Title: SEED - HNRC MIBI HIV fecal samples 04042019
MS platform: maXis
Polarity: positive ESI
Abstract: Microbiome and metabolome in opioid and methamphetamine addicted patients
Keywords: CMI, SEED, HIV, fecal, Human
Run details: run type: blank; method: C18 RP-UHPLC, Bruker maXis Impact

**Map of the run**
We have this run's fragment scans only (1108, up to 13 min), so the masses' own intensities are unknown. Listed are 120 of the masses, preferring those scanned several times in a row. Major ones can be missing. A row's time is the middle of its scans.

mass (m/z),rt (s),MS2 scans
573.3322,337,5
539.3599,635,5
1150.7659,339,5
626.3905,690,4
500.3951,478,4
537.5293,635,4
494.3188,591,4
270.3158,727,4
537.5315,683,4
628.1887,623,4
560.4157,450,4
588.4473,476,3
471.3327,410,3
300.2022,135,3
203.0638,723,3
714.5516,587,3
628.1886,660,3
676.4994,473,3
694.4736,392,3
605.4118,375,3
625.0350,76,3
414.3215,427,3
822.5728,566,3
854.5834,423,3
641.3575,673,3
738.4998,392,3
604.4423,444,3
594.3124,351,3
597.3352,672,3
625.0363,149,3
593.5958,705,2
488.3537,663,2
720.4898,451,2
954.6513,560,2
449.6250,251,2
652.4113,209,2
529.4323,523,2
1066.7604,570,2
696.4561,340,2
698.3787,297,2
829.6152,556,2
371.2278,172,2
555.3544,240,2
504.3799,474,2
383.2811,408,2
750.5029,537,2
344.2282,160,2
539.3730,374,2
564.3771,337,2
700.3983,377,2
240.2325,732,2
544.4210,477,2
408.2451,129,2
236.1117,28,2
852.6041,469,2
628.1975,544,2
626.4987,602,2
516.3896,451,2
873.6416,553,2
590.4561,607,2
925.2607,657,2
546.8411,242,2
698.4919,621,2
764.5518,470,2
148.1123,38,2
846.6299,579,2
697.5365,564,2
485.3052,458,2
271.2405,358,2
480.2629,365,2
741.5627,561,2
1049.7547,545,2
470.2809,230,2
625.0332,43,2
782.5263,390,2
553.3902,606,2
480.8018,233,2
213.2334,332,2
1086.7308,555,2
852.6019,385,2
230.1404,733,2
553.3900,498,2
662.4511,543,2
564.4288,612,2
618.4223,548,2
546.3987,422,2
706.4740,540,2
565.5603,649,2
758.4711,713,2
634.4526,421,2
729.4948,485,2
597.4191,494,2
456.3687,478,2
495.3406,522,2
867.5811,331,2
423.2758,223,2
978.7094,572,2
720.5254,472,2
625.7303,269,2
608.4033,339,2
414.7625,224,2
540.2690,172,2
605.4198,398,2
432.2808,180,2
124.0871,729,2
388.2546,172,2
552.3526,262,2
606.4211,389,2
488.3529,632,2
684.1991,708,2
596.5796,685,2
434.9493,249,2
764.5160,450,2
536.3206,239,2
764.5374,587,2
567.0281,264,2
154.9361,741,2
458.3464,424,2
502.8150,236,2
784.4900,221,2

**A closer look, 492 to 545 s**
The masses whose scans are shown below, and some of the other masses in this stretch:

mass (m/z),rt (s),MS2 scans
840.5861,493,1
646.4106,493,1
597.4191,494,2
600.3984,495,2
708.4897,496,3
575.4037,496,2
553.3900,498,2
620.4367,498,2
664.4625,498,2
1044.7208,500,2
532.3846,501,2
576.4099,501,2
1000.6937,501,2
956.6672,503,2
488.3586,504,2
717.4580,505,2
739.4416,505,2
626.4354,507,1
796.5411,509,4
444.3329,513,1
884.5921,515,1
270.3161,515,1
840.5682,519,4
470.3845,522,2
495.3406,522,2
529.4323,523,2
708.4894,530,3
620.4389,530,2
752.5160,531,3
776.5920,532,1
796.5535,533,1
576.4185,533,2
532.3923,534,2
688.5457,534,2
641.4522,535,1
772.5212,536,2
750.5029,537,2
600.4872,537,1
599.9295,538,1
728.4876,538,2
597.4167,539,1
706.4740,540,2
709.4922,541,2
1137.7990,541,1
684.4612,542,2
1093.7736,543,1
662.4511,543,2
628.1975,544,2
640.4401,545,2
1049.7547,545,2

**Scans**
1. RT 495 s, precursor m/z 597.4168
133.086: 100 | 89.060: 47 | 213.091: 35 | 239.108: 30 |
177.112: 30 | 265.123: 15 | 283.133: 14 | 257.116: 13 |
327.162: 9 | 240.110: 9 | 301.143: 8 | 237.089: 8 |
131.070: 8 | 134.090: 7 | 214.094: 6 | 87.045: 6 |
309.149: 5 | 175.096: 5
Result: Tentative composition C30H61O11+. Confidence 0.58.
Peak assignments: 301.143 C18H21O4+; 283.133 C18H19O3+; 265.123 C18H17O2+; 257.116 C16H17O3+; 239.108 C16H15O2+; 213.091 C14H13O2+; 89.060 C4H9O2+; 87.045 C4H7O2+

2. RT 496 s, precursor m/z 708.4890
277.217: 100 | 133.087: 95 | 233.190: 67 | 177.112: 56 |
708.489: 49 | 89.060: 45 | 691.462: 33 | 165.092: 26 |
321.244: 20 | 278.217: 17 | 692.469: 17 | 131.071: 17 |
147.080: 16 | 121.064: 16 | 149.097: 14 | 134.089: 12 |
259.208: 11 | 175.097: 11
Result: [M+NH4]+ of C36H66O12; a weak lead is Octoxynol-11, CC(C)(C)CC(C)(C)c1ccc(OCCOCCOCCOCCOCCOCCOCCOCCOCCOCCOCCO)cc1 or something close to it. Confidence 0.51.
Peak assignments: 708.489 precursor; 691.462 C36H67O12+ (NH3 lost); 321.244 C20H33O3+; 277.217 C18H29O2+; 259.208 C18H27O+; 149.097 C10H13O+; 121.064 C8H9O+; 89.060 C4H9O2+
Structure candidates for C36H66O12 [M+NH4]+, most likely first: 31% Octoxynol-11, CC(C)(C)CC(C)(C)c1ccc(OCCOCCOCCOCCOCCOCCOCCOCCOCCOCCOCCO)cc1; 11% CCCCCCCCc1ccc(OCCOCCOCCOCCOCCOCCOCCOCCOCCOCCOCCO)cc1; 58% other

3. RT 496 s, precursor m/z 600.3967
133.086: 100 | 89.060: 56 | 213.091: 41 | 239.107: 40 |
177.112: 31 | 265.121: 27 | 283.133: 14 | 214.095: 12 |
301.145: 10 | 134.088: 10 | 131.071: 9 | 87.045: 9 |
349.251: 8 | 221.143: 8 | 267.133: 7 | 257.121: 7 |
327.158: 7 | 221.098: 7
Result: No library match. Formula: undetermined. Fragments with one fitting formula: 89.060 C4H9O2+, 87.045 C4H7O2+. Possible markers: 89.060 (polyethylene glycol unit).

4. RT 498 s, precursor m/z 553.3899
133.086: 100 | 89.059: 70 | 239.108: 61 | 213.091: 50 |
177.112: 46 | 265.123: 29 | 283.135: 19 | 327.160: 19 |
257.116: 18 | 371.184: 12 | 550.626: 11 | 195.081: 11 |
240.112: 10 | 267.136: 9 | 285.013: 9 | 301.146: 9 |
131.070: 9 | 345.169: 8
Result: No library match. Formula: undetermined. Fragments with one fitting formula: 89.059 C4H9O2+. Possible markers: 89.059 (polyethylene glycol unit).

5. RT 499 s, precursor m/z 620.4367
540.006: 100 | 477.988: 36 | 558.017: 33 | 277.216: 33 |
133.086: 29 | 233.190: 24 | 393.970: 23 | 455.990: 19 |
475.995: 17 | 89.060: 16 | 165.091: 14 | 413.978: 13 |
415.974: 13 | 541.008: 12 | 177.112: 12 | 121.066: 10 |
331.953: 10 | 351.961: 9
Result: Ion C32H62NO10+, likely [M+NH4]+ of C32H58O10; structure open. Some main peaks are unassigned, so the spectrum may be mixed.

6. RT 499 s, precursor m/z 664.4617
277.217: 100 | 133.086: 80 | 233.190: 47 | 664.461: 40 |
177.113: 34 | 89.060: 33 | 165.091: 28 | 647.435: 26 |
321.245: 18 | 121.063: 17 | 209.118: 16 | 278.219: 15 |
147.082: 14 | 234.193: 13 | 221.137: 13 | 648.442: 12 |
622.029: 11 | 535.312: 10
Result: [M+NH4]+ of C34H62O11; best candidate, uncertain: Oxtoxynol-10, CC(C)(C)CC(C)(C)c1ccc(OCCOCCOCCOCCOCCOCCOCCOCCOCCOCCO)cc1. Confidence 0.58. Class: Benzene and substituted derivatives.
Peak assignments: 664.461 precursor; 647.435 C34H63O11+ (NH3 lost); 535.312 C26H47O11+; 321.245 C20H33O3+; 277.217 C18H29O2+; 209.118 C12H17O3+; 89.060 C4H9O2+
Structure candidates for C34H62O11 [M+NH4]+, most likely first: 58% Oxtoxynol-10, CC(C)(C)CC(C)(C)c1ccc(OCCOCCOCCOCCOCCOCCOCCOCCOCCOCCO)cc1; 10% CCCCCCCCc1ccc(OCCOCCOCCOCCOCCOCCOCCOCCOCCOCCO)cc1; 4% CCCCCC(C)(C)c1ccc(OCCOCCOCCOCCOCCOCCOCCOCCOCCOCCO)cc1; 28% other

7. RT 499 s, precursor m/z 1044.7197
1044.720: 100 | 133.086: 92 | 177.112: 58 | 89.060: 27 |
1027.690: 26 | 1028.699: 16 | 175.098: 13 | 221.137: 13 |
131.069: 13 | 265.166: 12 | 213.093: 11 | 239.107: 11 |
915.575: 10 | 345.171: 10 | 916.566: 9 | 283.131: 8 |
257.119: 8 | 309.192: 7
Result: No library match. Formula: undetermined. Mass differences fit NH3 to 1027.690. Fragments with one fitting formula: 89.060 C4H9O2+. Possible markers: 89.060 (polyethylene glycol unit).

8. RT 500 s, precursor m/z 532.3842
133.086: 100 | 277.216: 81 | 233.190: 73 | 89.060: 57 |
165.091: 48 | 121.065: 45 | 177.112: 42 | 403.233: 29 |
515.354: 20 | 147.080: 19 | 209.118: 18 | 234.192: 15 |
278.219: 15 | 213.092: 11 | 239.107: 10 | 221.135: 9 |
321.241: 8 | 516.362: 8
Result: [M+NH4]+ of C28H50O8, probably CC(C)(C)CC(C)(C)c1ccc(OCCOCCOCCOCCOCCOCCOCCO)cc1. Confidence 0.75. Class: Benzene and substituted derivatives.
Peak assignments: 403.233 C20H35O8+ from *c1ccc(OCCOCCOCCOCCOCCOCCOCCO)cc1; 277.216 C18H29O2+ from *CCOCCOc1ccc(C(C)(C)CC(C)(C)C)cc1; 239.107 C16H15O2+; 213.092 C14H13O2+; 209.118 C12H17O3+; 121.065 C8H9O+
Structure candidates for C28H50O8 [M+NH4]+, most likely first: 75% CC(C)(C)CC(C)(C)c1ccc(OCCOCCOCCOCCOCCOCCOCCO)cc1; 25% other

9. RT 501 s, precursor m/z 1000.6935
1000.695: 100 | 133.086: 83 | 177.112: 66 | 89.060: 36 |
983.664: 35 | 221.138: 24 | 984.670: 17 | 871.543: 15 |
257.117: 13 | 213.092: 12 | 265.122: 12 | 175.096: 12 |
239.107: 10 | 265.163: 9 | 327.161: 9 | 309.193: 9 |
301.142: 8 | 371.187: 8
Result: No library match. Formula: undetermined. Mass differences fit NH3 to 983.664. Fragments with one fitting formula: 89.060 C4H9O2+. Possible markers: 89.060 (polyethylene glycol unit).

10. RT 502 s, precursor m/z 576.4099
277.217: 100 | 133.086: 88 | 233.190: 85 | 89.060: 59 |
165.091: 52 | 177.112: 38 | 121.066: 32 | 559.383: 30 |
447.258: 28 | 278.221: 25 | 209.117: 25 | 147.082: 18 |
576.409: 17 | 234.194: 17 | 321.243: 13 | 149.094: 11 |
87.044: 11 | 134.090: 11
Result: [M+NH4]+ of C30H54O9; a weak lead is Anapoe-X-114, CC(C)(C)CC(C)(C)c1ccc(OCCOCCOCCOCCOCCOCCOCCOCCO)cc1 or something close to it. Confidence 0.52.
Peak assignments: 576.409 precursor; 559.383 C30H55O9+ (NH3 lost); 447.258 C22H39O9+; 277.217 C18H29O2+; 209.117 C12H17O3+; 121.066 C8H9O+; 89.060 C4H9O2+; 87.044 C4H7O2+
Structure candidates for C30H54O9 [M+NH4]+, most likely first: 32% Anapoe-X-114, CC(C)(C)CC(C)(C)c1ccc(OCCOCCOCCOCCOCCOCCOCCOCCO)cc1; 11% CCCCCCCCc1ccc(OCCOCCOCCOCCOCCOCCOCCOCCO)cc1; 57% other

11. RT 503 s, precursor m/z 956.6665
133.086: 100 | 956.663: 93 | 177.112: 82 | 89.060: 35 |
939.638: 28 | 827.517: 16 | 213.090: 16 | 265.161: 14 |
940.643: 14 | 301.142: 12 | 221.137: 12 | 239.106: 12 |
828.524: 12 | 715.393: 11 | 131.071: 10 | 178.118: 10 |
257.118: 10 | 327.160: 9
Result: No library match. Formula: undetermined. Mass differences fit NH3 to 939.638. Fragments with one fitting formula: 89.060 C4H9O2+. Possible markers: 89.060 (polyethylene glycol unit).

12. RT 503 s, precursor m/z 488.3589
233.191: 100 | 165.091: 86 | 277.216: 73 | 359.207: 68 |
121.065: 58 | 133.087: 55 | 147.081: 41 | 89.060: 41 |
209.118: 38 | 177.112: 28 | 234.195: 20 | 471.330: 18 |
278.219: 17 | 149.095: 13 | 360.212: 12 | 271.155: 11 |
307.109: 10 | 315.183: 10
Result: [M+NH4]+ of C26H46O7, probably CC(C)(C)CC(C)(C)c1ccc(OCCOCCOCCOCCOCCOCCO)cc1. Confidence 0.70. Class: Benzene and substituted derivatives.
Peak assignments: 471.330 C26H47O7+ (NH3 lost); 359.207 C18H31O7+ from *c1ccc(OCCOCCOCCOCCOCCOCCO)cc1; 315.183 C16H27O6+; 271.155 C14H23O5+; 209.118 C12H17O3+; 149.095 C10H13O+; 121.065 C8H9O+
Structure candidates for C26H46O7 [M+NH4]+, most likely first: 70% CC(C)(C)CC(C)(C)c1ccc(OCCOCCOCCOCCOCCOCCO)cc1; 30% other

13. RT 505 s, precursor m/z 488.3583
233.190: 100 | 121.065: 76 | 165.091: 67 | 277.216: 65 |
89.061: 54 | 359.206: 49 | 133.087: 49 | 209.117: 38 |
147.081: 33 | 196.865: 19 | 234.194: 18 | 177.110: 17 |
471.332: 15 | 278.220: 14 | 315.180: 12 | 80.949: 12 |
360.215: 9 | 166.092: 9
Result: [M+NH4]+ of C26H46O7; a weak lead is CC(C)(C)CC(C)(C)c1ccc(OCCOCCOCCOCCOCCOCCO)cc1 or something close to it. Confidence 0.52. Class: Benzene and substituted derivatives.
Peak assignments: 471.332 C26H47O7+ (NH3 lost); 359.206 C18H31O7+; 315.180 C16H27O6+; 209.117 C12H17O3+; 121.065 C8H9O+
Structure candidates for C26H46O7 [M+NH4]+, most likely first: 39% CC(C)(C)CC(C)(C)c1ccc(OCCOCCOCCOCCOCCOCCO)cc1; 61% other

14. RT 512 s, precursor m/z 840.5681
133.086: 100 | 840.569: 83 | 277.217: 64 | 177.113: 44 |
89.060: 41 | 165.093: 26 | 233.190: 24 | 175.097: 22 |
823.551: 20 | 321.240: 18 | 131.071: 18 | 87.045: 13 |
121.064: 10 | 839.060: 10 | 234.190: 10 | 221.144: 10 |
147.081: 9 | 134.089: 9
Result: Tentative composition C42H82NO15+. Confidence 0.74.
Peak assignments: 840.569 precursor; 823.551 C42H79O15+ (NH3 lost); 277.217 C18H29O2+; 121.064 C8H9O+; 89.060 C4H9O2+; 87.045 C4H7O2+

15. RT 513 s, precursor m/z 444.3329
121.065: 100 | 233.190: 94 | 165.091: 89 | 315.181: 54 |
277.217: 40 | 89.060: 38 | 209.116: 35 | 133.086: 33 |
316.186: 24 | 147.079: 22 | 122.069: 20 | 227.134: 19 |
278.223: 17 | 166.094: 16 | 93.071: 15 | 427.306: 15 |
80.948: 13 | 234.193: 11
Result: [M+NH4]+ of C24H42O6; best candidate, uncertain: CC(C)(C)CC(C)(C)c1ccc(OCCOCCOCCOCCOCCO)cc1. Confidence 0.66. Class: Benzene and substituted derivatives.
Peak assignments: 427.306 C24H43O6+ (NH3 lost); 315.181 C16H27O6+; 209.116 C12H17O3+; 121.065 C8H9O+; 93.071 C7H9+
Structure candidates for C24H42O6 [M+NH4]+, most likely first: 66% CC(C)(C)CC(C)(C)c1ccc(OCCOCCOCCOCCOCCO)cc1; 4% CCCCCC(C)(C)c1ccc(OCCOCCOCCOCCOCCO)cc1; 30% other

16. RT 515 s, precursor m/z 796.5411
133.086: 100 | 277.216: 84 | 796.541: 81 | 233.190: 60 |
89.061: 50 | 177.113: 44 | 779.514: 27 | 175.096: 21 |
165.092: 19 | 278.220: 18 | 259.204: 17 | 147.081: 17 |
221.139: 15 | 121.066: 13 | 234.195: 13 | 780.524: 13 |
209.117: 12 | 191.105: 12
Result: [M+NH4]+ of C40H74O14; a weak lead is Triton X-100.13, CC(C)(C)CC(C)(C)c1ccc(OCCOCCOCCOCCOCCOCCOCCOCCOCCOCCOCCOCCOCCO)cc1 or something close to it. Confidence 0.52.
Peak assignments: 796.541 precursor; 779.514 C40H75O14+ (NH3 lost); 277.216 C18H29O2+; 259.204 C18H27O+; 209.117 C12H17O3+; 121.066 C8H9O+; 89.061 C4H9O2+
Structure candidates for C40H74O14 [M+NH4]+, most likely first: 33% Triton X-100.13, CC(C)(C)CC(C)(C)c1ccc(OCCOCCOCCOCCOCCOCCOCCOCCOCCOCCOCCOCCOCCO)cc1; 11% CCCCCCCCc1ccc(OCCOCCOCCOCCOCCOCCOCCOCCOCCOCCOCCOCCOCCO)cc1; 56% other

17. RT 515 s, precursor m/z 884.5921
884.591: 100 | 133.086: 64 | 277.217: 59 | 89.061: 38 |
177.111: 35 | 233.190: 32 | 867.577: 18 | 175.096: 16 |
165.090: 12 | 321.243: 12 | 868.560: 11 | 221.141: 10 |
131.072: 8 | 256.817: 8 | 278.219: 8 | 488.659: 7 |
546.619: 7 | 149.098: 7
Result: Tentative composition C44H86NO16+. Confidence 0.72.
Peak assignments: 884.591 precursor; 868.560 C43H82NO16+ (CH4 lost); 867.577 C44H83O16+ (NH3 lost); 321.243 C20H33O3+; 277.217 C18H29O2+; 149.098 C10H13O+; 89.061 C4H9O2+
Structure candidates for C44H82O16 [M+NH4]+, most likely first: 22% CC(C)(C)CC(C)(C)c1ccc(OCCOCCOCCOCCOCCOCCOCCOCCOCCOCCOCCOCCOCCOCCOCCO)cc1; 12% CCCCCCCCc1ccc(OCCOCCOCCOCCOCCOCCOCCOCCOCCOCCOCCOCCOCCOCCOCCO)cc1; 66% other

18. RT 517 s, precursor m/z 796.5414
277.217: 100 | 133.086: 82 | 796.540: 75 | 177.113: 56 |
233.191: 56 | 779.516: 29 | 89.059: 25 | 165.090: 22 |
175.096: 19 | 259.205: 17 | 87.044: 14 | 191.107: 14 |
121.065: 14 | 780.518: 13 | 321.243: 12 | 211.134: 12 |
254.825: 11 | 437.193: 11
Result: [M+NH4]+ of C40H74O14; a weak lead is Triton X-100.13, CC(C)(C)CC(C)(C)c1ccc(OCCOCCOCCOCCOCCOCCOCCOCCOCCOCCOCCOCCOCCO)cc1 or something close to it. Confidence 0.52.
Peak assignments: 796.540 precursor; 779.516 C40H75O14+ (NH3 lost); 321.243 C20H33O3+; 277.217 C18H29O2+; 259.205 C18H27O+; 211.134 C12H19O3+; 191.107 C12H15O2+; 121.065 C8H9O+; 89.059 C4H9O2+; 87.044 C4H7O2+
Structure candidates for C40H74O14 [M+NH4]+, most likely first: 33% Triton X-100.13, CC(C)(C)CC(C)(C)c1ccc(OCCOCCOCCOCCOCCOCCOCCOCCOCCOCCOCCOCCOCCO)cc1; 11% CCCCCCCCc1ccc(OCCOCCOCCOCCOCCOCCOCCOCCOCCOCCOCCOCCOCCO)cc1; 56% other

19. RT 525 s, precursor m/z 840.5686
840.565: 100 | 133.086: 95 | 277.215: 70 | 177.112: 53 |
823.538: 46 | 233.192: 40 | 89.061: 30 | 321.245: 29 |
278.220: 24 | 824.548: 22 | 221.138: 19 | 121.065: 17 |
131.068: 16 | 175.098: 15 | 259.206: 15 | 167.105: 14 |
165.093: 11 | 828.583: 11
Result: Ion C42H82NO15+, likely [M+NH4]+ of C42H78O15; structure open. Confidence 0.88.
Peak assignments: 840.565 precursor; 823.538 C42H79O15+ (NH3 lost); 321.245 C20H33O3+; 277.215 C18H29O2+; 259.206 C18H27O+; 121.065 C8H9O+; 89.061 C4H9O2+
Structure candidates for C42H78O15 [M+NH4]+, most likely first: 19% Triton X-100.14, CC(C)(C)CC(C)(C)c1ccc(OCCOCCOCCOCCOCCOCCOCCOCCOCCOCCOCCOCCOCCOCCO)cc1; 11% CCCCCCCCc1ccc(OCCOCCOCCOCCOCCOCCOCCOCCOCCOCCOCCOCCOCCOCCO)cc1; 70% other

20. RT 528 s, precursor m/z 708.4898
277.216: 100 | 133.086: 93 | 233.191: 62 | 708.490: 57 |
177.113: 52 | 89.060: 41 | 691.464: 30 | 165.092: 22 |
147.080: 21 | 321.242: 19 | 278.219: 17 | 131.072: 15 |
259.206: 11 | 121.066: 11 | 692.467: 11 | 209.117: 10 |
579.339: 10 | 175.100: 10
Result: Ion C36H70NO12+, likely [M+NH4]+ of C36H66O12; structure open. Confidence 0.87.
Peak assignments: 708.490 precursor; 691.464 C36H67O12+ (NH3 lost); 579.339 C28H51O12+; 321.242 C20H33O3+; 277.216 C18H29O2+; 259.206 C18H27O+; 209.117 C12H17O3+; 121.066 C8H9O+; 89.060 C4H9O2+
Structure candidates for C36H66O12 [M+NH4]+, most likely first: 26% Octoxynol-11, CC(C)(C)CC(C)(C)c1ccc(OCCOCCOCCOCCOCCOCCOCCOCCOCCOCCOCCO)cc1; 20% CCCCCCCCc1ccc(OCCOCCOCCOCCOCCOCCOCCOCCOCCOCCOCCO)cc1; 54% other

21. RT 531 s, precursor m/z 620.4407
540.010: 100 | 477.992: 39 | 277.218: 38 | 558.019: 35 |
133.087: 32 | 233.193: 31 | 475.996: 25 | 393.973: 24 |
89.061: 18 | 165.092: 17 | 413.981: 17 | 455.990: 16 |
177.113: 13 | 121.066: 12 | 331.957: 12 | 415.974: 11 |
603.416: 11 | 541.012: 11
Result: Composition C32H62NO10+; not identified further. A better scan would help confirm this. Some main peaks are unassigned, so the spectrum may be mixed.

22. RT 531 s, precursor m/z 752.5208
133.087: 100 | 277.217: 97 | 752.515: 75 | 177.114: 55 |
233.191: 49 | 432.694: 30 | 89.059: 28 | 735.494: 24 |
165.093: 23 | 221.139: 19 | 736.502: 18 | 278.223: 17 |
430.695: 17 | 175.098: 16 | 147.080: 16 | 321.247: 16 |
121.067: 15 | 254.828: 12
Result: [M+NH4]+ of C38H70O13; a weak lead is CC(C)(C)CC(C)(C)c1ccc(OCCOCCOCCOCCOCCOCCOCCOCCOCCOCCOCCOCCO)cc1 or something close to it. Confidence 0.52.
Peak assignments: 752.515 precursor; 735.494 C38H71O13+ (NH3 lost); 277.217 C18H29O2+; 89.059 C4H9O2+
Structure candidates for C38H70O13 [M+NH4]+, most likely first: 29% CC(C)(C)CC(C)(C)c1ccc(OCCOCCOCCOCCOCCOCCOCCOCCOCCOCCOCCOCCO)cc1; 12% CCCCCCCCc1ccc(OCCOCCOCCOCCOCCOCCOCCOCCOCCOCCOCCOCCO)cc1; 59% other

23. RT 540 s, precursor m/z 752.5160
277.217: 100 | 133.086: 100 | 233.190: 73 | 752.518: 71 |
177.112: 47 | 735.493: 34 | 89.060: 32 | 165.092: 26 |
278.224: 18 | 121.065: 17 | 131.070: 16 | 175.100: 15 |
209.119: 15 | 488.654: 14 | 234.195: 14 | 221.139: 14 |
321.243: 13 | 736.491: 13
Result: [M+NH4]+ of C38H70O13; a weak lead is CC(C)(C)CC(C)(C)c1ccc(OCCOCCOCCOCCOCCOCCOCCOCCOCCOCCOCCOCCO)cc1 or something close to it. Confidence 0.52.
Peak assignments: 752.518 precursor; 736.491 C37H70NO13+ (CH4 lost); 735.493 C38H71O13+ (NH3 lost); 321.243 C20H33O3+; 277.217 C18H29O2+; 209.119 C12H17O3+; 121.065 C8H9O+; 89.060 C4H9O2+
Structure candidates for C38H70O13 [M+NH4]+, most likely first: 30% CC(C)(C)CC(C)(C)c1ccc(OCCOCCOCCOCCOCCOCCOCCOCCOCCOCCOCCOCCO)cc1; 12% CCCCCCCCc1ccc(OCCOCCOCCOCCOCCOCCOCCOCCOCCOCCOCCOCCO)cc1; 58% other

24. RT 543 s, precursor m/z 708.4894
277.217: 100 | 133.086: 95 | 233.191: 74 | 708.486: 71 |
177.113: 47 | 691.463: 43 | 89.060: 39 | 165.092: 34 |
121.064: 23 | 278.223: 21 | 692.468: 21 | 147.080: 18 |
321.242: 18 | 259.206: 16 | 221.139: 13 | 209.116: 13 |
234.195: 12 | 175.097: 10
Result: Ion C36H70NO12+, likely [M+NH4]+ of C36H66O12; structure open. Confidence 0.87.
Peak assignments: 708.486 precursor; 691.463 C36H67O12+ (NH3 lost); 321.242 C20H33O3+; 277.217 C18H29O2+; 259.206 C18H27O+; 209.116 C12H17O3+; 121.064 C8H9O+; 89.060 C4H9O2+
Structure candidates for C36H66O12 [M+NH4]+, most likely first: 26% Octoxynol-11, CC(C)(C)CC(C)(C)c1ccc(OCCOCCOCCOCCOCCOCCOCCOCCOCCOCCOCCO)cc1; 20% CCCCCCCCc1ccc(OCCOCCOCCOCCOCCOCCOCCOCCOCCOCCOCCO)cc1; 54% other

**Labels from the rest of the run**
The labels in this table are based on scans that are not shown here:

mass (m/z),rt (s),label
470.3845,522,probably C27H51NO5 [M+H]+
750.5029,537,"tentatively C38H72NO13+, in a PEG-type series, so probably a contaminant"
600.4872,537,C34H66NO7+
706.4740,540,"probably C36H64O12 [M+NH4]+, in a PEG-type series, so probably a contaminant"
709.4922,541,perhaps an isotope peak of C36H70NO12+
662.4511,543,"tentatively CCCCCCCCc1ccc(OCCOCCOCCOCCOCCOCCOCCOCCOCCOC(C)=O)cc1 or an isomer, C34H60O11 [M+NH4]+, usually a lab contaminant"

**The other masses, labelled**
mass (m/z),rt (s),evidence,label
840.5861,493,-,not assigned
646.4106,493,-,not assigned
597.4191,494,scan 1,tentatively C30H61O11+
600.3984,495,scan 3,not assigned
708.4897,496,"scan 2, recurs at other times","tentatively Octoxynol-11 or an isomer, C36H66O12 [M+NH4]+, usually a lab contaminant (perhaps background, or a peak's tail)"
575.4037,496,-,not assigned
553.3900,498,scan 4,not assigned
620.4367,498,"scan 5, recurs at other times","probably C32H58O10 [M+NH4]+ (the spectrum may be mixed) (perhaps background, or a peak's tail)"
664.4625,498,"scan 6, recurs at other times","tentatively Oxtoxynol-10, C34H62O11 [M+NH4]+, usually a lab contaminant (perhaps background, or a peak's tail)"
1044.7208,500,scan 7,not assigned
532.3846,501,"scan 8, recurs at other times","likely CC(C)(C)CC(C)(C)c1ccc(OCCOCCOCCOCCOCCOCCOCCO)cc1, C28H50O8 [M+NH4]+, usually a lab contaminant (perhaps background, or a peak's tail)"
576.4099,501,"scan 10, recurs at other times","tentatively Anapoe-X-114 or an isomer, C30H54O9 [M+NH4]+, usually a lab contaminant (perhaps background, or a peak's tail)"
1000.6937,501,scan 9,not assigned
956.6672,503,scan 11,not assigned
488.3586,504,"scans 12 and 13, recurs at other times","likely CC(C)(C)CC(C)(C)c1ccc(OCCOCCOCCOCCOCCOCCO)cc1, C26H46O7 [M+NH4]+, usually a lab contaminant (perhaps background, or a peak's tail)"
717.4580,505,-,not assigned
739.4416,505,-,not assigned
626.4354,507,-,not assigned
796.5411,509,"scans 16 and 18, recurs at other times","tentatively Triton X-100.13 or an isomer, C40H74O14 [M+NH4]+, usually a lab contaminant (perhaps background, or a peak's tail)"
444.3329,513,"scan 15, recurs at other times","tentatively CC(C)(C)CC(C)(C)c1ccc(OCCOCCOCCOCCOCCO)cc1, C24H42O6 [M+NH4]+, usually a lab contaminant (perhaps background, or a peak's tail)"
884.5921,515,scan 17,tentatively C44H86NO16+
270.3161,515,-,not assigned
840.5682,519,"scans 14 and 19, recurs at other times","probably C42H78O15 [M+NH4]+ (perhaps background, or a peak's tail)"
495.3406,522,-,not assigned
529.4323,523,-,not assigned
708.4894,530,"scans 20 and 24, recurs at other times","probably C36H66O12 [M+NH4]+ (perhaps background, or a peak's tail)"
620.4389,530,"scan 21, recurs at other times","probably C32H62NO10+ (the spectrum may be mixed) (perhaps background, or a peak's tail)"
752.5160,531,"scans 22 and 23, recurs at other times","tentatively CC(C)(C)CC(C)(C)c1ccc(OCCOCCOCCOCCOCCOCCOCCOCCOCCOCCOCCOCCO)cc1 or an isomer, C38H70O13 [M+NH4]+, usually a lab contaminant (perhaps background, or a peak's tail)"
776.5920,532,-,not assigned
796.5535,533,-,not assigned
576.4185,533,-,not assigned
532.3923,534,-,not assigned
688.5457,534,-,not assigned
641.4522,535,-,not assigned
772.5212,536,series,"probably a PEG-type polymer or detergent, in a series with steps of C2H4O"
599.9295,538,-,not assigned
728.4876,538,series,"probably a PEG-type polymer or detergent, in a series with steps of C2H4O"
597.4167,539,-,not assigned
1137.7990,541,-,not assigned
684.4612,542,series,"probably a PEG-type polymer or detergent, in a series with steps of C2H4O"
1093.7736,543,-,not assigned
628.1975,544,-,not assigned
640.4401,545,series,"probably a PEG-type polymer or detergent, in a series with steps of C2H4O"
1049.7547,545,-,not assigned